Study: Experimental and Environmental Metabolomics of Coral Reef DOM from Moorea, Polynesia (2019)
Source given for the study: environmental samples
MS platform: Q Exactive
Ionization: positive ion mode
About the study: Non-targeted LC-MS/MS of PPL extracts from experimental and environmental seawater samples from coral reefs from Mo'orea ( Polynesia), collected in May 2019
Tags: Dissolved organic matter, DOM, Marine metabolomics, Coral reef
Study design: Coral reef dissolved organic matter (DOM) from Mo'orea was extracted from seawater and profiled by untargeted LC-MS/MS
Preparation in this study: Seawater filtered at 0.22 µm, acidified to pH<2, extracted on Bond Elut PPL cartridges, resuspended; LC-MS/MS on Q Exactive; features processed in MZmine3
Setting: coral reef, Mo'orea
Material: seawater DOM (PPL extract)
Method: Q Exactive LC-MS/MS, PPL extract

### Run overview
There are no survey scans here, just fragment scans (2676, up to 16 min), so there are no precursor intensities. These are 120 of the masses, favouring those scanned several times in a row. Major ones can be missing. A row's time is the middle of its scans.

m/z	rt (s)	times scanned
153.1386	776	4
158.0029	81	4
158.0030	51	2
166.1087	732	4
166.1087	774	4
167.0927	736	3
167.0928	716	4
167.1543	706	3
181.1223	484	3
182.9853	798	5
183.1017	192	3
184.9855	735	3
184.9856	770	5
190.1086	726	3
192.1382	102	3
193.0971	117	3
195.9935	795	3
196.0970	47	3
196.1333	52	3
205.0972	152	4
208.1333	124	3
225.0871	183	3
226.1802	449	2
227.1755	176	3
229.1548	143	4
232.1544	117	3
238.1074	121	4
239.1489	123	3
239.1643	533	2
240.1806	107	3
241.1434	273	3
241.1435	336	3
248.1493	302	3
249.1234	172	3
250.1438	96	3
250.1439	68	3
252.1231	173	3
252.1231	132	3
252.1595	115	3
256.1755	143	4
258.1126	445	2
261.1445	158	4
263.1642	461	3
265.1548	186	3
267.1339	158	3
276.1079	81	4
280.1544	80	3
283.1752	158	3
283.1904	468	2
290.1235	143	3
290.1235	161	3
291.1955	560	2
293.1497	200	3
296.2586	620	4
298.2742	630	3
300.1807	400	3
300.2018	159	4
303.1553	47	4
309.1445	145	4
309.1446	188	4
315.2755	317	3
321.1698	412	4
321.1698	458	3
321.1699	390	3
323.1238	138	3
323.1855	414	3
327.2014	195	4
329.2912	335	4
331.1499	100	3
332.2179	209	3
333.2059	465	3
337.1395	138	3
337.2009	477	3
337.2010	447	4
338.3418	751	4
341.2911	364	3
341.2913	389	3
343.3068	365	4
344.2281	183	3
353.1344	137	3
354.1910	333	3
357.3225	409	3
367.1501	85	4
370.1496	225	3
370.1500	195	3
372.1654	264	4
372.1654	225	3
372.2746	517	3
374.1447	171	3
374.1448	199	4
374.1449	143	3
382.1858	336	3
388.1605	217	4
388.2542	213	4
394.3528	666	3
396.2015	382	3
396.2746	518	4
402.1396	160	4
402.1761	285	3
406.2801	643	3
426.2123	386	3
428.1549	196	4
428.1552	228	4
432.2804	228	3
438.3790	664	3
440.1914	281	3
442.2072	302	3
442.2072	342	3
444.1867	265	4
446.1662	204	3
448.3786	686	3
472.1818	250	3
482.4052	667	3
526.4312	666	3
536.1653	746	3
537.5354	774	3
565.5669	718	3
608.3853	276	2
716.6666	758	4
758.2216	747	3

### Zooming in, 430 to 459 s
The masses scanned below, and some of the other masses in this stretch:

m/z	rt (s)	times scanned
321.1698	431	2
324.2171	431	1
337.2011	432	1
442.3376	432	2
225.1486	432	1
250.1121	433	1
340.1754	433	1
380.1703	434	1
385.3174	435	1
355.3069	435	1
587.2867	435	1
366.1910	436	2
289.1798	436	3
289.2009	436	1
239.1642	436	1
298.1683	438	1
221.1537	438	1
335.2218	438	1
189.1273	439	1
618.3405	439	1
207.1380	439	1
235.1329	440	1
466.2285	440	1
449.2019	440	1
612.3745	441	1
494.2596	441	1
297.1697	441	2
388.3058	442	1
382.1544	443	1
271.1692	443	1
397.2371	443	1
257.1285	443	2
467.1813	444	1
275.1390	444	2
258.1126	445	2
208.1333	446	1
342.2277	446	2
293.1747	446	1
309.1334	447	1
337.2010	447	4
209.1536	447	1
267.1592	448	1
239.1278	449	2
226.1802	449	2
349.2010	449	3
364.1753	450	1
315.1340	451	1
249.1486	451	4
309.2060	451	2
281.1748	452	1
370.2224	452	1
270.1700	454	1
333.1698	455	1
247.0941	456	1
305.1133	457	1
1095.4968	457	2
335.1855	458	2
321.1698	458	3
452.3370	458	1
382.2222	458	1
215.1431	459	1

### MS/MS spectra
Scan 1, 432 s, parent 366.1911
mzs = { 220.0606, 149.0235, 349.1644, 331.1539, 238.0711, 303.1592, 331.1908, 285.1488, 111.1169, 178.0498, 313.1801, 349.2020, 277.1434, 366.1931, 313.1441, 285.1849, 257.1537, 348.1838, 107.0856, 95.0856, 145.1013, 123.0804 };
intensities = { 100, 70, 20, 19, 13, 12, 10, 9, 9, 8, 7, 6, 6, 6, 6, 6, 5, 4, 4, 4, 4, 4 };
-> Composition C19H28NO6+; not identified further. Estimated probability 1.00.
Annotated peaks:
366.1931 = precursor
349.1644 = C19H25O6+ (NH3 lost)
331.1539 = C19H23O5+ (H2O + NH3 lost)
313.1441 = C19H21O4+ (2 H2O + NH3 lost)
303.1592 = C18H23O4+ (CH5NO2 lost)
285.1488 = C18H21O3+
277.1434 = C16H21O4+ (C3H7NO2 lost)
257.1537 = C17H21O2+
238.0711 = C11H12NO5+
220.0606 = C11H10NO4+
178.0498 = C9H8NO3+
149.0235 = C8H5O3+
111.1169 = C8H15+
107.0856 = C8H11+
95.0856 = C7H11+

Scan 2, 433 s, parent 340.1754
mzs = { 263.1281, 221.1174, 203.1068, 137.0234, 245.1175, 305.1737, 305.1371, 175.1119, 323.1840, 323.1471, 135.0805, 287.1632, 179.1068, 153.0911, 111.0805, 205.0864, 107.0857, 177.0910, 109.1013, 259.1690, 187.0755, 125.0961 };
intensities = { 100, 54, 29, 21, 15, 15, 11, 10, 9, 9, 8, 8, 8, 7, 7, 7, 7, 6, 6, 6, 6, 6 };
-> Ion C17H26NO6+, likely [M+NH4]+ of C17H22O6; structure open. Estimated probability 0.99.
Annotated peaks:
263.1281 = C15H19O4+ (C2H7NO2 lost)
245.1175 = C15H17O3+
221.1174 = C13H17O3+
205.0864 = C12H13O3+
203.1068 = C13H15O2+
187.0755 = C12H11O2+
179.1068 = C11H15O2+
177.0910 = C11H13O2+
175.1119 = C12H15O+
153.0911 = C9H13O2+
137.0234 = C7H5O3+
135.0805 = C9H11O+
125.0961 = C8H13O+
111.0805 = C7H11O+
109.1013 = C8H13+
107.0857 = C8H11+

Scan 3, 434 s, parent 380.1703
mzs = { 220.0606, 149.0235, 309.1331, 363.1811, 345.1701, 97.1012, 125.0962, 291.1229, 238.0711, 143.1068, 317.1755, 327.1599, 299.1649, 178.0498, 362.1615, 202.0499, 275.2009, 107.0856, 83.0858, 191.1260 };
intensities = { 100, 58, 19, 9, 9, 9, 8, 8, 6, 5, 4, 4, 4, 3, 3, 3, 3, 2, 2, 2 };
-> Composition C19H26NO7+; not identified further. Estimated probability 0.90.
Annotated peaks:
309.1331 = C16H21O6+ (C3H5NO lost)
291.1229 = C16H19O5+ (C3H7NO2 lost)
238.0711 = C11H12NO5+
220.0606 = C11H10NO4+
149.0235 = C8H5O3+
143.1068 = C8H15O2+
125.0962 = C8H13O+
97.1012 = C7H13+

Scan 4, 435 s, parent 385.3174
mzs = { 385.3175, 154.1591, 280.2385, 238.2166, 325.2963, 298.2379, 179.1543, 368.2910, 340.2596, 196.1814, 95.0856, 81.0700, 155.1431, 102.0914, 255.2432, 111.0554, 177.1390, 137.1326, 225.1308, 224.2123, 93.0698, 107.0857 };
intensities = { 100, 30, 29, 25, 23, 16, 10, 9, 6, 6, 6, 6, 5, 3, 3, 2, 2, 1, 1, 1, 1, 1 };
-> Tentative composition C20H41N4O3+. Estimated probability 0.76.
Annotated peaks:
385.3175 = precursor
368.2910 = C20H38N3O3+ (NH3 lost)
340.2596 = C18H34N3O3+ (C2H7N lost)
325.2963 = C18H37N4O+ (C2H4O2 lost)
298.2379 = C17H32NO3+ (C3H9N3 lost)
280.2385 = C16H30N3O+
255.2432 = C15H31N2O+
238.2166 = C15H28NO+
224.2123 = C13H26N3+
196.1814 = C11H22N3+
179.1543 = C11H19N2+
177.1390 = C11H17N2+
155.1431 = C10H19O+
154.1591 = C10H20N+
137.1326 = C10H17+
111.0554 = C5H7N2O+
107.0857 = C8H11+
102.0914 = C5H12NO+
95.0856 = C7H11+
93.0698 = C7H9+
81.0700 = C6H9+

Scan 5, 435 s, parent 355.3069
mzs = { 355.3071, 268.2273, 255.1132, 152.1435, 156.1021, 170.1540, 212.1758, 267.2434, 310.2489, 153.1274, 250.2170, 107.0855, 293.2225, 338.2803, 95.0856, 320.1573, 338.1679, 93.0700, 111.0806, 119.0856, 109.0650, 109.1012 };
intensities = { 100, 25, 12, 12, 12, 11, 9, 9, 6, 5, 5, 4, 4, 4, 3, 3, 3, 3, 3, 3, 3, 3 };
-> Precursor loses NH3 to 338.2803, C2H7N to 310.2489. Small ions: 170.1540 C10H20NO+, 156.1021 C8H14NO2+, 153.1274 C10H17O+, 152.1435 C10H18N+, 119.0856 C9H11+, 111.0806 C7H11O+, 109.1012 C8H13+, 109.0650 C7H9O+, 107.0855 C8H11+, 95.0856 C7H11+, 93.0700 C7H9+. No confident formula. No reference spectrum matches.

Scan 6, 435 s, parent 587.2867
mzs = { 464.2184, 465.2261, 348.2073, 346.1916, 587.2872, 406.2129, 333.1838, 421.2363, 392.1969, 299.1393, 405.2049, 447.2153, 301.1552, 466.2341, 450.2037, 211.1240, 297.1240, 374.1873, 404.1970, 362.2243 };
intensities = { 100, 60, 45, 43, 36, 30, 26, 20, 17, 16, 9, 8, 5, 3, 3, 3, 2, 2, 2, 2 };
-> Ion C33H39N4O6+, likely [M+H]+ of C33H38N4O6; structure open. Estimated probability 0.96.
Possible structures for C33H38N4O6 [M+H]+ (probability):
C=CC1=C(C)C(Cc2[nH]c(C=c3[nH]c(=CC4=NC(=O)C(C)C4=CC)c(C)c3CCC(=O)O)c(CCC(=O)O)c2C)NC1=O 22%
something else 78%
Annotated peaks:
587.2872 = precursor
464.2184 = C26H30N3O5+
421.2363 = C25H31N3O3+•
406.2129 = C24H28N3O3+
392.1969 = C23H26N3O3+
348.2073 = C22H26N3O+
346.1916 = C22H24N3O+
333.1838 = C21H23N3O+•
301.1552 = C17H21N2O3+
299.1393 = C17H19N2O3+

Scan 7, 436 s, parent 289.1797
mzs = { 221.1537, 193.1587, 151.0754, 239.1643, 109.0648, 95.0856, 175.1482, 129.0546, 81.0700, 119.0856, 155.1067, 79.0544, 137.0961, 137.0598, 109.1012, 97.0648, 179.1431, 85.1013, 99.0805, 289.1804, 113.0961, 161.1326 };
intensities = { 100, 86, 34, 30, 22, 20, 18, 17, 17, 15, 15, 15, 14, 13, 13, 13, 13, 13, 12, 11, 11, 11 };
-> Composition C18H25O3+; not identified further. Estimated probability 0.98.
Annotated peaks:
289.1804 = precursor
239.1643 = C14H23O3+ (C4H2 lost)
221.1537 = C14H21O2+ (C4H4O lost)
193.1587 = C13H21O+ (C5H4O2 lost)
179.1431 = C12H19O+
175.1482 = C13H19+
161.1326 = C12H17+
155.1067 = C9H15O2+
151.0754 = C9H11O2+
137.0961 = C9H13O+
137.0598 = C8H9O2+
129.0546 = C6H9O3+
119.0856 = C9H11+
113.0961 = C7H13O+
109.1012 = C8H13+
109.0648 = C7H9O+
99.0805 = C6H11O+
97.0648 = C6H9O+
95.0856 = C7H11+
85.1013 = C6H13+
81.0700 = C6H9+
79.0544 = C6H7+

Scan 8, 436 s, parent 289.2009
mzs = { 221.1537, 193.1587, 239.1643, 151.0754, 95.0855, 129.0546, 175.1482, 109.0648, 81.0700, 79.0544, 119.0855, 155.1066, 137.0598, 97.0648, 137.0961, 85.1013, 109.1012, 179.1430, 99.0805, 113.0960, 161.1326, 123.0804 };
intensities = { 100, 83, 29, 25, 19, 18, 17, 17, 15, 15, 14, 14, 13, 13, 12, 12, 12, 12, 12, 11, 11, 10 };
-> Ion C15H29O5+, likely [M+H]+ of C15H28O5; structure open. Estimated probability 1.00.
Annotated peaks:
239.1643 = C14H23O3+
221.1537 = C14H21O2+
193.1587 = C13H21O+
179.1430 = C12H19O+
175.1482 = C13H19+
161.1326 = C12H17+
155.1066 = C9H15O2+
151.0754 = C9H11O2+
137.0961 = C9H13O+
137.0598 = C8H9O2+
129.0546 = C6H9O3+
123.0804 = C8H11O+
119.0855 = C9H11+
113.0960 = C7H13O+
109.1012 = C8H13+
109.0648 = C7H9O+
99.0805 = C6H11O+
97.0648 = C6H9O+
95.0855 = C7H11+
85.1013 = C6H13+
81.0700 = C6H9+
79.0544 = C6H7+

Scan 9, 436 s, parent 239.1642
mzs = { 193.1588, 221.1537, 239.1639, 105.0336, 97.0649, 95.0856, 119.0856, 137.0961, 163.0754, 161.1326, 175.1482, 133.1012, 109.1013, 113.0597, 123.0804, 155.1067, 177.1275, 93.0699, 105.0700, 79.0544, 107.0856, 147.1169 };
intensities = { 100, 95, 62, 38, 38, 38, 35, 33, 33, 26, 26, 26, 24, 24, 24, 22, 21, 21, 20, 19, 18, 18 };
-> Composition C14H23O3+; not identified further. Estimated probability 1.00.
Annotated peaks:
239.1639 = precursor
221.1537 = C14H21O2+ (H2O lost)
193.1588 = C13H21O+ (CH2O2 lost)
177.1275 = C12H17O+ (C2H6O2 lost)
175.1482 = C13H19+ (CH2O2 + H2O lost)
161.1326 = C12H17+ (C2H6O3 lost)
155.1067 = C9H15O2+ (C5H8O lost)
147.1169 = C11H15+ (C3H8O3 lost)
137.0961 = C9H13O+
133.1012 = C10H13+
123.0804 = C8H11O+
119.0856 = C9H11+
113.0597 = C6H9O2+
109.1013 = C8H13+
107.0856 = C8H11+
105.0700 = C8H9+
105.0336 = C7H5O+
97.0649 = C6H9O+
95.0856 = C7H11+
93.0699 = C7H9+
79.0544 = C6H7+

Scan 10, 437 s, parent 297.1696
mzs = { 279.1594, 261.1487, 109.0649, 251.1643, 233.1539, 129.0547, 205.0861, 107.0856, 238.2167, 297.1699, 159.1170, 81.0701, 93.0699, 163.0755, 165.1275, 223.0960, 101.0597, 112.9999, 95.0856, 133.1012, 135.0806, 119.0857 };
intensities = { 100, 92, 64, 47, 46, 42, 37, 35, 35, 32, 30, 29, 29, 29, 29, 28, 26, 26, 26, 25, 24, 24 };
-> Composition C16H25O5+; not identified further. Estimated probability 0.99.
Annotated peaks:
297.1699 = precursor
279.1594 = C16H23O4+ (H2O lost)
261.1487 = C16H21O3+ (2 H2O lost)
251.1643 = C15H23O3+ (CH2O2 lost)
233.1539 = C15H21O2+ (CH2O2 + H2O lost)
223.0960 = C12H15O4+ (C4H10O lost)
165.1275 = C11H17O+
163.0755 = C10H11O2+
159.1170 = C12H15+
135.0806 = C9H11O+
133.1012 = C10H13+
129.0547 = C6H9O3+
119.0857 = C9H11+
109.0649 = C7H9O+
107.0856 = C8H11+
101.0597 = C5H9O2+
95.0856 = C7H11+
93.0699 = C7H9+
81.0701 = C6H9+

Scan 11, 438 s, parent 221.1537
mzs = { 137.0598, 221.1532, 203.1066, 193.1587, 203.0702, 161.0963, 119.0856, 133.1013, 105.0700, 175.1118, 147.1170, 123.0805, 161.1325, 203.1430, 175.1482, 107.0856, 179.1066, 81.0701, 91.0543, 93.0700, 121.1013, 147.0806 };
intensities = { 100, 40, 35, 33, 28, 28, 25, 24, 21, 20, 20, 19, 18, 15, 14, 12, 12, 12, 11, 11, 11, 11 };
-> Composition C14H21O2+; not identified further. Estimated probability 1.00.
Annotated peaks:
221.1532 = precursor
203.1430 = C14H19O+ (H2O lost)
193.1587 = C13H21O+ (CO lost)
179.1066 = C11H15O2+ (C3H6 lost)
175.1482 = C13H19+ (CH2O2 lost)
175.1118 = C12H15O+ (C2H6O lost)
161.1325 = C12H17+ (C2H4O2 lost)
161.0963 = C11H13O+ (C3H8O lost)
147.1170 = C11H15+ (C3H6O2 lost)
147.0806 = C10H11O+ (C4H10O lost)
137.0598 = C8H9O2+ (C6H12 lost)
133.1013 = C10H13+ (C4H8O2 lost)
123.0805 = C8H11O+ (C6H10O lost)
121.1013 = C9H13+
119.0856 = C9H11+
107.0856 = C8H11+
105.0700 = C8H9+
93.0700 = C7H9+
91.0543 = C7H7+
81.0701 = C6H9+

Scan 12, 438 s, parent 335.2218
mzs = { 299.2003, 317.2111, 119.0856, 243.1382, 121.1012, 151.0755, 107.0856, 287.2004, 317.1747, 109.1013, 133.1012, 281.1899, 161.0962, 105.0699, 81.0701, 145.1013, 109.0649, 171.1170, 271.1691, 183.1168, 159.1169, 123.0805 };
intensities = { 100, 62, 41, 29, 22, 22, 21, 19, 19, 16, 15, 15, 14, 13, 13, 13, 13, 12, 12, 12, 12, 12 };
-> Composition C20H31O4+; not identified further. Estimated probability 1.00.
Possible structures for C20H30O4 [M+H]+ (probability):
CC(C)=CCCC1=CC(CC(C)=CCCC(=CCO)CO)OC1=O 4%
CC1C2=CC(=O)OC2(O)CC2C1CCC1C(C)(C)CCC(O)C21C 4%
xenialactol, C=C1CC(O)C=C(C)CCC2C(=CC=CC(C)(C)O)COC(O)C12 4%
C=C(C)C(O)CCC1=CCC(C(C)=CCCC(C)=CCO)OC1=O 3%
something else 85%
Annotated peaks:
317.2111 = C20H29O3+ (H2O lost)
299.2003 = C20H27O2+ (2 H2O lost)
287.2004 = C19H27O2+ (CH4O2 lost)
281.1899 = C20H25O+ (3 H2O lost)
271.1691 = C18H23O2+
183.1168 = C14H15+
171.1170 = C13H15+
161.0962 = C11H13O+
159.1169 = C12H15+
151.0755 = C9H11O2+
145.1013 = C11H13+
133.1012 = C10H13+
123.0805 = C8H11O+
121.1012 = C9H13+
119.0856 = C9H11+
109.1013 = C8H13+
109.0649 = C7H9O+
107.0856 = C8H11+
105.0699 = C8H9+
81.0701 = C6H9+

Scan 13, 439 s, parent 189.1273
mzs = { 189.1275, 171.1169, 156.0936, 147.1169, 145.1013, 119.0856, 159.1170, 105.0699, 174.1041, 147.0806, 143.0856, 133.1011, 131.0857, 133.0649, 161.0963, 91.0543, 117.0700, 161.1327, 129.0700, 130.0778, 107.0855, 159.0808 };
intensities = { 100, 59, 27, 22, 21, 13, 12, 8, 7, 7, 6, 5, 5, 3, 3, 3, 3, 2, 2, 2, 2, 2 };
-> Composition C13H17O+; not identified further. May be an in-source fragment. Estimated probability 1.00.
Annotated peaks:
189.1275 = precursor
174.1041 = C12H14O+•
171.1169 = C13H15+ (H2O lost)
161.1327 = C12H17+ (CO lost)
161.0963 = C11H13O+ (C2H4 lost)
159.1170 = C12H15+ (CH2O lost)
156.0936 = C12H12+•
147.1169 = C11H15+ (C2H2O lost)
147.0806 = C10H11O+ (C3H6 lost)
145.1013 = C11H13+ (C2H4O lost)
143.0856 = C11H11+ (C2H6O lost)
133.1011 = C10H13+ (C3H4O lost)
133.0649 = C9H9O+ (C4H8 lost)
131.0857 = C10H11+ (C3H6O lost)
119.0856 = C9H11+ (C4H6O lost)
117.0700 = C9H9+ (C4H8O lost)
105.0699 = C8H9+ (C5H8O lost)
91.0543 = C7H7+ (C6H10O lost)

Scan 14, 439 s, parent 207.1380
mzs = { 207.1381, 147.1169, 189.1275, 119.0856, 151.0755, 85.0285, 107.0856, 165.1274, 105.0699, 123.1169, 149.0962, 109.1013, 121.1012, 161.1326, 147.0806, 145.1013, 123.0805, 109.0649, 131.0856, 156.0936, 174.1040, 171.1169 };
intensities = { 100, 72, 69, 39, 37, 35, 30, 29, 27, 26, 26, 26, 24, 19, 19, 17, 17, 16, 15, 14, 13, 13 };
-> Composition C13H19O2+; not identified further. May be an in-source fragment. Estimated probability 1.00.
Annotated peaks:
207.1381 = precursor
189.1275 = C13H17O+ (H2O lost)
174.1040 = C12H14O+•
171.1169 = C13H15+ (2 H2O lost)
165.1274 = C11H17O+ (C2H2O lost)
161.1326 = C12H17+ (CH2O2 lost)
156.0936 = C12H12+•
151.0755 = C9H11O2+ (C4H8 lost)
149.0962 = C10H13O+ (C3H6O lost)
147.1169 = C11H15+ (C2H4O2 lost)
147.0806 = C10H11O+ (C3H8O lost)
145.1013 = C11H13+ (C2H6O2 lost)
131.0856 = C10H11+ (C3H8O2 lost)
123.1169 = C9H15+ (C4H4O2 lost)
123.0805 = C8H11O+ (C5H8O lost)
121.1012 = C9H13+ (C4H6O2 lost)
119.0856 = C9H11+ (C4H8O2 lost)
109.1013 = C8H13+ (C5H6O2 lost)
109.0649 = C7H9O+ (C6H10O lost)
107.0856 = C8H11+
105.0699 = C8H9+
85.0285 = C4H5O2+

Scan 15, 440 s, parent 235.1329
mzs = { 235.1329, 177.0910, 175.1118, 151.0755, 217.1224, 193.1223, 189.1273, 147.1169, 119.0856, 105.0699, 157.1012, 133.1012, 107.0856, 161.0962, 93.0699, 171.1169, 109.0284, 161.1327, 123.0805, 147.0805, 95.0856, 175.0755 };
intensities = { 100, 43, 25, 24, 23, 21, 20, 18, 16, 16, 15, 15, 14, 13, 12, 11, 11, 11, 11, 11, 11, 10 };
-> Composition C14H19O3+; not identified further. Estimated probability 1.00.
Annotated peaks:
235.1329 = precursor
217.1224 = C14H17O2+ (H2O lost)
193.1223 = C12H17O2+ (C2H2O lost)
189.1273 = C13H17O+ (CH2O2 lost)
177.0910 = C11H13O2+ (C3H6O lost)
175.1118 = C12H15O+ (C2H4O2 lost)
175.0755 = C11H11O2+ (C3H8O lost)
171.1169 = C13H15+ (CH2O2 + H2O lost)
161.1327 = C12H17+ (C2H2O3 lost)
161.0962 = C11H13O+ (C3H6O2 lost)
157.1012 = C12H13+ (C2H6O3 lost)
151.0755 = C9H11O2+ (C5H8O lost)
147.1169 = C11H15+ (C3H4O3 lost)
147.0805 = C10H11O+ (C4H8O2 lost)
133.1012 = C10H13+
123.0805 = C8H11O+
119.0856 = C9H11+
109.0284 = C6H5O2+
107.0856 = C8H11+
105.0699 = C8H9+
95.0856 = C7H11+
93.0699 = C7H9+

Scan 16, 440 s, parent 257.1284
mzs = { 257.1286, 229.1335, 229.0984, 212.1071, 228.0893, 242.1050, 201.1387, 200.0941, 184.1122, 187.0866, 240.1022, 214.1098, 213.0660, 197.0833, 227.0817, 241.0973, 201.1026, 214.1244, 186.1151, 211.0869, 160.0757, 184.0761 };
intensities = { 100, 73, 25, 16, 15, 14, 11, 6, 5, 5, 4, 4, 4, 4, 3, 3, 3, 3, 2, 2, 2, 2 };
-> Composition C15H17N2O2+; not identified further. Estimated probability 1.00.
Annotated peaks:
257.1286 = precursor
242.1050 = C14H14N2O2+•
241.0973 = C14H13N2O2+ (CH4 lost)
240.1022 = C15H14NO2+ (NH3 lost)
229.1335 = C14H17N2O+ (CO lost)
228.0893 = C13H12N2O2+•
227.0817 = C13H11N2O2+ (C2H6 lost)
213.0660 = C12H9N2O2+ (C3H8 lost)
212.1071 = C14H14NO+ (CH3NO lost)
201.1387 = C13H17N2+ (C2O2 lost)
187.0866 = C11H11N2O+ (C4H6O lost)
184.1122 = C13H14N+ (C2H3NO2 lost)

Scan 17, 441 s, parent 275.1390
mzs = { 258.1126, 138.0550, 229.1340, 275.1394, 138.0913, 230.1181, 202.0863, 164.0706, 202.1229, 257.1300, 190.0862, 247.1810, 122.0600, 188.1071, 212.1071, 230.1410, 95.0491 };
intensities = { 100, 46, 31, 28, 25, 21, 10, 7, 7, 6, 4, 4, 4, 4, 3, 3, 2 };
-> Ion C15H19N2O3+, likely [M+H]+ of C15H18N2O3; structure open. Estimated probability 0.82.
Annotated peaks:
275.1394 = precursor
258.1126 = C15H16NO3+ (NH3 lost)
230.1181 = C14H16NO2+ (CH3NO lost)
229.1340 = C14H17N2O+ (CH2O2 lost)
202.1229 = C13H16NO+ (C2H3NO2 lost)
202.0863 = C12H12NO2+ (C3H7NO lost)
190.0862 = C11H12NO2+ (C4H7NO lost)
164.0706 = C9H10NO2+
138.0913 = C8H12NO+
138.0550 = C7H8NO2+

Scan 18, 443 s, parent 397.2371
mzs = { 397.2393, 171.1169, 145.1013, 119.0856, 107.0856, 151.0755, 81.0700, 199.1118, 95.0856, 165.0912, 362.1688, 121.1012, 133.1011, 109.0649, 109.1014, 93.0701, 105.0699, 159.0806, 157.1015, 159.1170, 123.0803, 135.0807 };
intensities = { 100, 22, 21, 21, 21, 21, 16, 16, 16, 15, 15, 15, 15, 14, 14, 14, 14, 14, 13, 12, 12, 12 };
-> Composition C25H33O4+; not identified further. Estimated probability 1.00.
Annotated peaks:
397.2393 = precursor
199.1118 = C14H15O+
171.1169 = C13H15+
165.0912 = C10H13O2+
159.1170 = C12H15+
159.0806 = C11H11O+
157.1015 = C12H13+
151.0755 = C9H11O2+
145.1013 = C11H13+
135.0807 = C9H11O+
133.1011 = C10H13+
123.0803 = C8H11O+
121.1012 = C9H13+
119.0856 = C9H11+
109.1014 = C8H13+
109.0649 = C7H9O+
107.0856 = C8H11+
105.0699 = C8H9+
95.0856 = C7H11+
93.0701 = C7H9+
81.0700 = C6H9+

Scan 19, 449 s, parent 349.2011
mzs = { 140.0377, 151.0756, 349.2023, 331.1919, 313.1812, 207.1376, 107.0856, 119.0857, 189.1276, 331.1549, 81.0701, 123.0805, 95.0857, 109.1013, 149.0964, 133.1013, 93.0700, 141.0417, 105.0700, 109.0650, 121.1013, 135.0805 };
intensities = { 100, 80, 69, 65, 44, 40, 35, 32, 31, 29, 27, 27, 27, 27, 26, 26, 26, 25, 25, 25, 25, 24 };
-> Ion C20H29O5+, likely [M+H]+ of C20H28O5; structure open. Estimated probability 0.86.
Annotated peaks:
349.2023 = precursor
207.1376 = C13H19O2+
189.1276 = C13H17O+
151.0756 = C9H11O2+
149.0964 = C10H13O+
135.0805 = C9H11O+
133.1013 = C10H13+
123.0805 = C8H11O+
121.1013 = C9H13+
119.0857 = C9H11+
109.1013 = C8H13+
109.0650 = C7H9O+
107.0856 = C8H11+
105.0700 = C8H9+
95.0857 = C7H11+
93.0700 = C7H9+
81.0701 = C6H9+

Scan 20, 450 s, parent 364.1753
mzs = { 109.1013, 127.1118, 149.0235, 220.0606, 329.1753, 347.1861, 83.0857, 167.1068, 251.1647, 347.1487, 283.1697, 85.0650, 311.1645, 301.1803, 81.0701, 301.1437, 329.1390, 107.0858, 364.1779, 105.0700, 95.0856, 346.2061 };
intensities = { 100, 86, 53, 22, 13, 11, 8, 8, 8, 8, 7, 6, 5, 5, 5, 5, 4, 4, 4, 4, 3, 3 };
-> Tentative composition C19H26NO6+. Estimated probability 0.83.
Annotated peaks:
364.1779 = precursor
347.1487 = C19H23O6+ (NH3 lost)
329.1390 = C19H21O5+ (H2O + NH3 lost)
301.1437 = C18H21O4+ (CH5NO2 lost)
251.1647 = C15H23O3+
220.0606 = C11H10NO4+
167.1068 = C10H15O2+
149.0235 = C8H5O3+
127.1118 = C8H15O+
109.1013 = C8H13+
107.0858 = C8H11+
85.0650 = C5H9O+
83.0857 = C6H11+
81.0701 = C6H9+

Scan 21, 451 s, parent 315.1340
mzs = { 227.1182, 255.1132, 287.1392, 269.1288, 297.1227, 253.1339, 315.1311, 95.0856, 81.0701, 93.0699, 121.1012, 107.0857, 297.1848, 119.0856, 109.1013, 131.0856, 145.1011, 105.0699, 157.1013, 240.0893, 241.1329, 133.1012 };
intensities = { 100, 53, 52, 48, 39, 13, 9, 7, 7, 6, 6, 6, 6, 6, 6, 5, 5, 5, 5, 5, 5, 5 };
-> Ion C17H19N2O4+, likely [M+H]+ of C17H18N2O4; structure open. Estimated probability 0.77.
Possible structures for C17H18N2O4 [M+H]+ (probability):
C=CC1=C(C)C(=O)NC1=Cc1[nH]c(C=O)c(CCC(=O)O)c1C 27%
C=CC1=C(C)C(=Cc2[nH]c(C=O)c(CCC(=O)O)c2C)NC1=O 6%
something else 67%
Annotated peaks:
315.1311 = precursor
297.1227 = C17H17N2O3+ (H2O lost)
287.1392 = C16H19N2O3+ (CO lost)
269.1288 = C16H17N2O2+ (CH2O2 lost)
255.1132 = C15H15N2O2+ (C2H4O2 lost)
253.1339 = C16H17N2O+ (CH2O3 lost)
241.1329 = C15H17N2O+ (C2H2O3 lost)
227.1182 = C14H15N2O+ (C3H4O3 lost)
157.1013 = C12H13+
145.1011 = C11H13+
133.1012 = C10H13+
131.0856 = C10H11+
121.1012 = C9H13+
119.0856 = C9H11+
109.1013 = C8H13+
107.0857 = C8H11+
105.0699 = C8H9+
95.0856 = C7H11+
93.0699 = C7H9+
81.0701 = C6H9+

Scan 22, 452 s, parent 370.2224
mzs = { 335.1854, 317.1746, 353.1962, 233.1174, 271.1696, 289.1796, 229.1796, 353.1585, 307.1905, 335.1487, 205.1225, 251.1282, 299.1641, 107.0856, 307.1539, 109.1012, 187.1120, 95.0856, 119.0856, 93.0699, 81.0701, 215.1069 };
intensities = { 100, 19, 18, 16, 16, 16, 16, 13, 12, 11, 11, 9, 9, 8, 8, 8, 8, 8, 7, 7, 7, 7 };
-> Ion C19H32NO6+, likely [M+NH4]+ of C19H28O6; structure open. Estimated probability 0.92.
Annotated peaks:
353.1962 = C19H29O6+ (NH3 lost)
335.1854 = C19H27O5+ (H2O + NH3 lost)
317.1746 = C19H25O4+ (2 H2O + NH3 lost)
307.1905 = C18H27O4+ (CH5NO2 lost)
307.1539 = C17H23O5+
299.1641 = C19H23O3+
289.1796 = C18H25O3+
271.1696 = C18H23O2+
251.1282 = C14H19O4+
229.1796 = C13H25O3+
205.1225 = C13H17O2+
187.1120 = C13H15O+
119.0856 = C9H11+
109.1012 = C8H13+
107.0856 = C8H11+
95.0856 = C7H11+
93.0699 = C7H9+
81.0701 = C6H9+

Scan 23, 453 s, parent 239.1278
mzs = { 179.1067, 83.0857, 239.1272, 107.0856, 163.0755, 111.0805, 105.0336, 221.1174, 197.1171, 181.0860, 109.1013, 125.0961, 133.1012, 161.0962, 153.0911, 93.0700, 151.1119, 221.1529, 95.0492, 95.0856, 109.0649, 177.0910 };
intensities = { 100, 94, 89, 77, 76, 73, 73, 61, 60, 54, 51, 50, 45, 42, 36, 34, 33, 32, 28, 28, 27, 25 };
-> Ion C13H19O4+, likely [M+H]+ of C13H18O4; structure open. Estimated probability 0.97.
Annotated peaks:
239.1272 = precursor
221.1174 = C13H17O3+ (H2O lost)
197.1171 = C11H17O3+ (C2H2O lost)
181.0860 = C10H13O3+ (C3H6O lost)
179.1067 = C11H15O2+ (C2H4O2 lost)
177.0910 = C11H13O2+ (C2H6O2 lost)
163.0755 = C10H11O2+ (C3H8O2 lost)
161.0962 = C11H13O+ (C2H6O3 lost)
153.0911 = C9H13O2+ (C4H6O2 lost)
151.1119 = C10H15O+ (C3H4O3 lost)
133.1012 = C10H13+
125.0961 = C8H13O+
111.0805 = C7H11O+
109.1013 = C8H13+
109.0649 = C7H9O+
107.0856 = C8H11+
105.0336 = C7H5O+
95.0856 = C7H11+
95.0492 = C6H7O+
93.0700 = C7H9+
83.0857 = C6H11+

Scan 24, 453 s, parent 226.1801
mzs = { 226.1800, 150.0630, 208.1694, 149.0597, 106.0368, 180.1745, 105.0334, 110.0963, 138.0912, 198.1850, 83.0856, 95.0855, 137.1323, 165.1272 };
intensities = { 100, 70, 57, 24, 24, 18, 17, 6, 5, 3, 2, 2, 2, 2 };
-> Composition C13H24NO2+; not identified further. A better scan would help confirm this.

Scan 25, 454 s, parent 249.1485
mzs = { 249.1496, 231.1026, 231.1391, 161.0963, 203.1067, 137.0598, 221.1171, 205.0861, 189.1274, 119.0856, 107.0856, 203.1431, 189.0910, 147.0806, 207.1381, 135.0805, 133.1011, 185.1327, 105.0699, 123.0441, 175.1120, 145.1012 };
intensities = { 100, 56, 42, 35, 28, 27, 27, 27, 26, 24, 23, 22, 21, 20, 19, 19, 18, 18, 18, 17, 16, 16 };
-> Composition C15H21O3+; not identified further. Estimated probability 1.00.
Annotated peaks:
249.1496 = precursor
231.1391 = C15H19O2+ (H2O lost)
221.1171 = C13H17O3+ (C2H4 lost)
207.1381 = C13H19O2+ (C2H2O lost)
205.0861 = C12H13O3+ (C3H8 lost)
203.1431 = C14H19O+ (CH2O2 lost)
203.1067 = C13H15O2+ (C2H6O lost)
189.1274 = C13H17O+ (C2H4O2 lost)
189.0910 = C12H13O2+ (C3H8O lost)
185.1327 = C14H17+ (CH2O2 + H2O lost)
175.1120 = C12H15O+ (C3H6O2 lost)
161.0963 = C11H13O+ (C4H8O2 lost)
147.0806 = C10H11O+
145.1012 = C11H13+
137.0598 = C8H9O2+
135.0805 = C9H11O+
133.1011 = C10H13+
123.0441 = C7H7O2+
119.0856 = C9H11+
107.0856 = C8H11+
105.0699 = C8H9+

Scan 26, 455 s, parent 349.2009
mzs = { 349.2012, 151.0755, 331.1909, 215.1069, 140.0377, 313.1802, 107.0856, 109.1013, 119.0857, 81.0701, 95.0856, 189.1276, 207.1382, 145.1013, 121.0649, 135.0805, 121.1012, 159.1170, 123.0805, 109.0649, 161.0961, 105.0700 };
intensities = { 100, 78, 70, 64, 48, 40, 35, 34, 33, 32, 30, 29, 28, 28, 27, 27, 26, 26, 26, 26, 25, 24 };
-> Composition C20H29O5+; not identified further. Estimated probability 1.00.
Annotated peaks:
349.2012 = precursor
331.1909 = C20H27O4+ (H2O lost)
313.1802 = C20H25O3+ (2 H2O lost)
215.1069 = C14H15O2+
207.1382 = C13H19O2+
189.1276 = C13H17O+
161.0961 = C11H13O+
159.1170 = C12H15+
151.0755 = C9H11O2+
145.1013 = C11H13+
135.0805 = C9H11O+
123.0805 = C8H11O+
121.1012 = C9H13+
121.0649 = C8H9O+
119.0857 = C9H11+
109.1013 = C8H13+
109.0649 = C7H9O+
107.0856 = C8H11+
105.0700 = C8H9+
95.0856 = C7H11+
81.0701 = C6H9+

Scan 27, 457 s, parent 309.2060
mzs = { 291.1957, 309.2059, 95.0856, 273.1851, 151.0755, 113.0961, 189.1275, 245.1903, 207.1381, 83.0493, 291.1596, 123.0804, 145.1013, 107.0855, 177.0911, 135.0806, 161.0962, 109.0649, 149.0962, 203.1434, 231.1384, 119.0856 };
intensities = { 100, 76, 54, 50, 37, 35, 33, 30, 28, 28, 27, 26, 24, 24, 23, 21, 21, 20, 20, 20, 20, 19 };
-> Composition C18H29O4+; not identified further. Estimated probability 0.93.
Annotated peaks:
309.2059 = precursor
291.1957 = C18H27O3+ (H2O lost)
273.1851 = C18H25O2+ (2 H2O lost)
245.1903 = C17H25O+ (CH2O2 + H2O lost)
231.1384 = C15H19O2+
207.1381 = C13H19O2+
203.1434 = C14H19O+
189.1275 = C13H17O+
177.0911 = C11H13O2+
161.0962 = C11H13O+
151.0755 = C9H11O2+
149.0962 = C10H13O+
145.1013 = C11H13+
135.0806 = C9H11O+
123.0804 = C8H11O+
119.0856 = C9H11+
113.0961 = C7H13O+
109.0649 = C7H9O+
107.0855 = C8H11+
95.0856 = C7H11+
83.0493 = C5H7O+

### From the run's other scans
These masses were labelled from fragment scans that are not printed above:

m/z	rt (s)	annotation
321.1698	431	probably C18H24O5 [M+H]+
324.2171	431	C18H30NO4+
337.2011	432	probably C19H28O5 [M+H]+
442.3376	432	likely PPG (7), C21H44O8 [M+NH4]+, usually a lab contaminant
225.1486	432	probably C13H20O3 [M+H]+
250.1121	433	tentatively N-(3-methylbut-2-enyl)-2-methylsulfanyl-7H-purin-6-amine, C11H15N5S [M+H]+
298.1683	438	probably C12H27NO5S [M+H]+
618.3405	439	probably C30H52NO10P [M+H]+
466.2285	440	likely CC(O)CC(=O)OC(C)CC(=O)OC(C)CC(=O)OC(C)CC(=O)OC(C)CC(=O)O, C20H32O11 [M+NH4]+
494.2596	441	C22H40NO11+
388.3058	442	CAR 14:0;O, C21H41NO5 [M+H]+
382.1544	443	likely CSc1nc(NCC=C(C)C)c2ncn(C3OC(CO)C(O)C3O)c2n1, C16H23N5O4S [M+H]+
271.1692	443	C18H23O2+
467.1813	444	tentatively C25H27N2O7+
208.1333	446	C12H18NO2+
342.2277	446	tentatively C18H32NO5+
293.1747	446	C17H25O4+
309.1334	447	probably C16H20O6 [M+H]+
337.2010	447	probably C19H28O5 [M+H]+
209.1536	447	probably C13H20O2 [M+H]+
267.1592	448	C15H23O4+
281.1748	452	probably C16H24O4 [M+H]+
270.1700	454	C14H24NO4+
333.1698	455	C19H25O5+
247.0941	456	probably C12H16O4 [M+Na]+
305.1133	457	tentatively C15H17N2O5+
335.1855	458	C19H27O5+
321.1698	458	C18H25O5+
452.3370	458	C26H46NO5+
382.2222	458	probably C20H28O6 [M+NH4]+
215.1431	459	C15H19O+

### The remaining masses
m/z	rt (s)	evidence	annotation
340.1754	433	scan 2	probably C17H22O6 [M+NH4]+
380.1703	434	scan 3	C19H26NO7+
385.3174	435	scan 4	tentatively C20H41N4O3+
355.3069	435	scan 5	unassigned
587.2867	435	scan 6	probably C33H38N4O6 [M+H]+
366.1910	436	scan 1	C19H28NO6+
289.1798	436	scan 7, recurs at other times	C18H25O3+ (perhaps background, or a peak's tail)
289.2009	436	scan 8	probably C15H28O5 [M+H]+
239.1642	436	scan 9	C14H23O3+
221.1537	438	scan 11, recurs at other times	C14H21O2+ (perhaps background, or a peak's tail)
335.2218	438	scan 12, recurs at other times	C20H31O4+ (perhaps background, or a peak's tail)
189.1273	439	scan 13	C13H17O+
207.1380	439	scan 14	C13H19O2+
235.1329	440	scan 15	C14H19O3+
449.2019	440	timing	probably [M+H]+ of the molecule that gives 466.2285 (C20H32O11)
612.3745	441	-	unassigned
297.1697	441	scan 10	C16H25O5+
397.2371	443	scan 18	C25H33O4+
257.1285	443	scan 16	C15H17N2O2+
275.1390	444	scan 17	probably C15H18N2O3 [M+H]+
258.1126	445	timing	probably [M+H-NH3]+ of the molecule that gives 275.1390 (C15H18N2O3)
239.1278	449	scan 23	probably C13H18O4 [M+H]+
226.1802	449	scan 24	probably C13H24NO2+
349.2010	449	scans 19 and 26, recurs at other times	probably C20H28O5 [M+H]+ (perhaps background, or a peak's tail)
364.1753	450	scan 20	tentatively C19H26NO6+
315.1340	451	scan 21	probably C17H18N2O4 [M+H]+
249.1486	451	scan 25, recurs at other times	C15H21O3+ (perhaps background, or a peak's tail)
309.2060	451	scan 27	C18H29O4+
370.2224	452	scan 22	probably C19H28O6 [M+NH4]+
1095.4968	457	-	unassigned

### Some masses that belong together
- At 440 s, 2 masses probably come from one molecule, likely CC(O)CC(=O)OC(C)CC(=O)OC(C)CC(=O)OC(C)CC(=O)OC(C)CC(=O)O (C20H32O11): 466.2285 [M+NH4]+ and 449.2019 [M+H]+.
- At 444 s, 2 masses probably come from one molecule, C15H18N2O3: 275.1390 [M+H]+ and 258.1126 [M+H-NH3]+.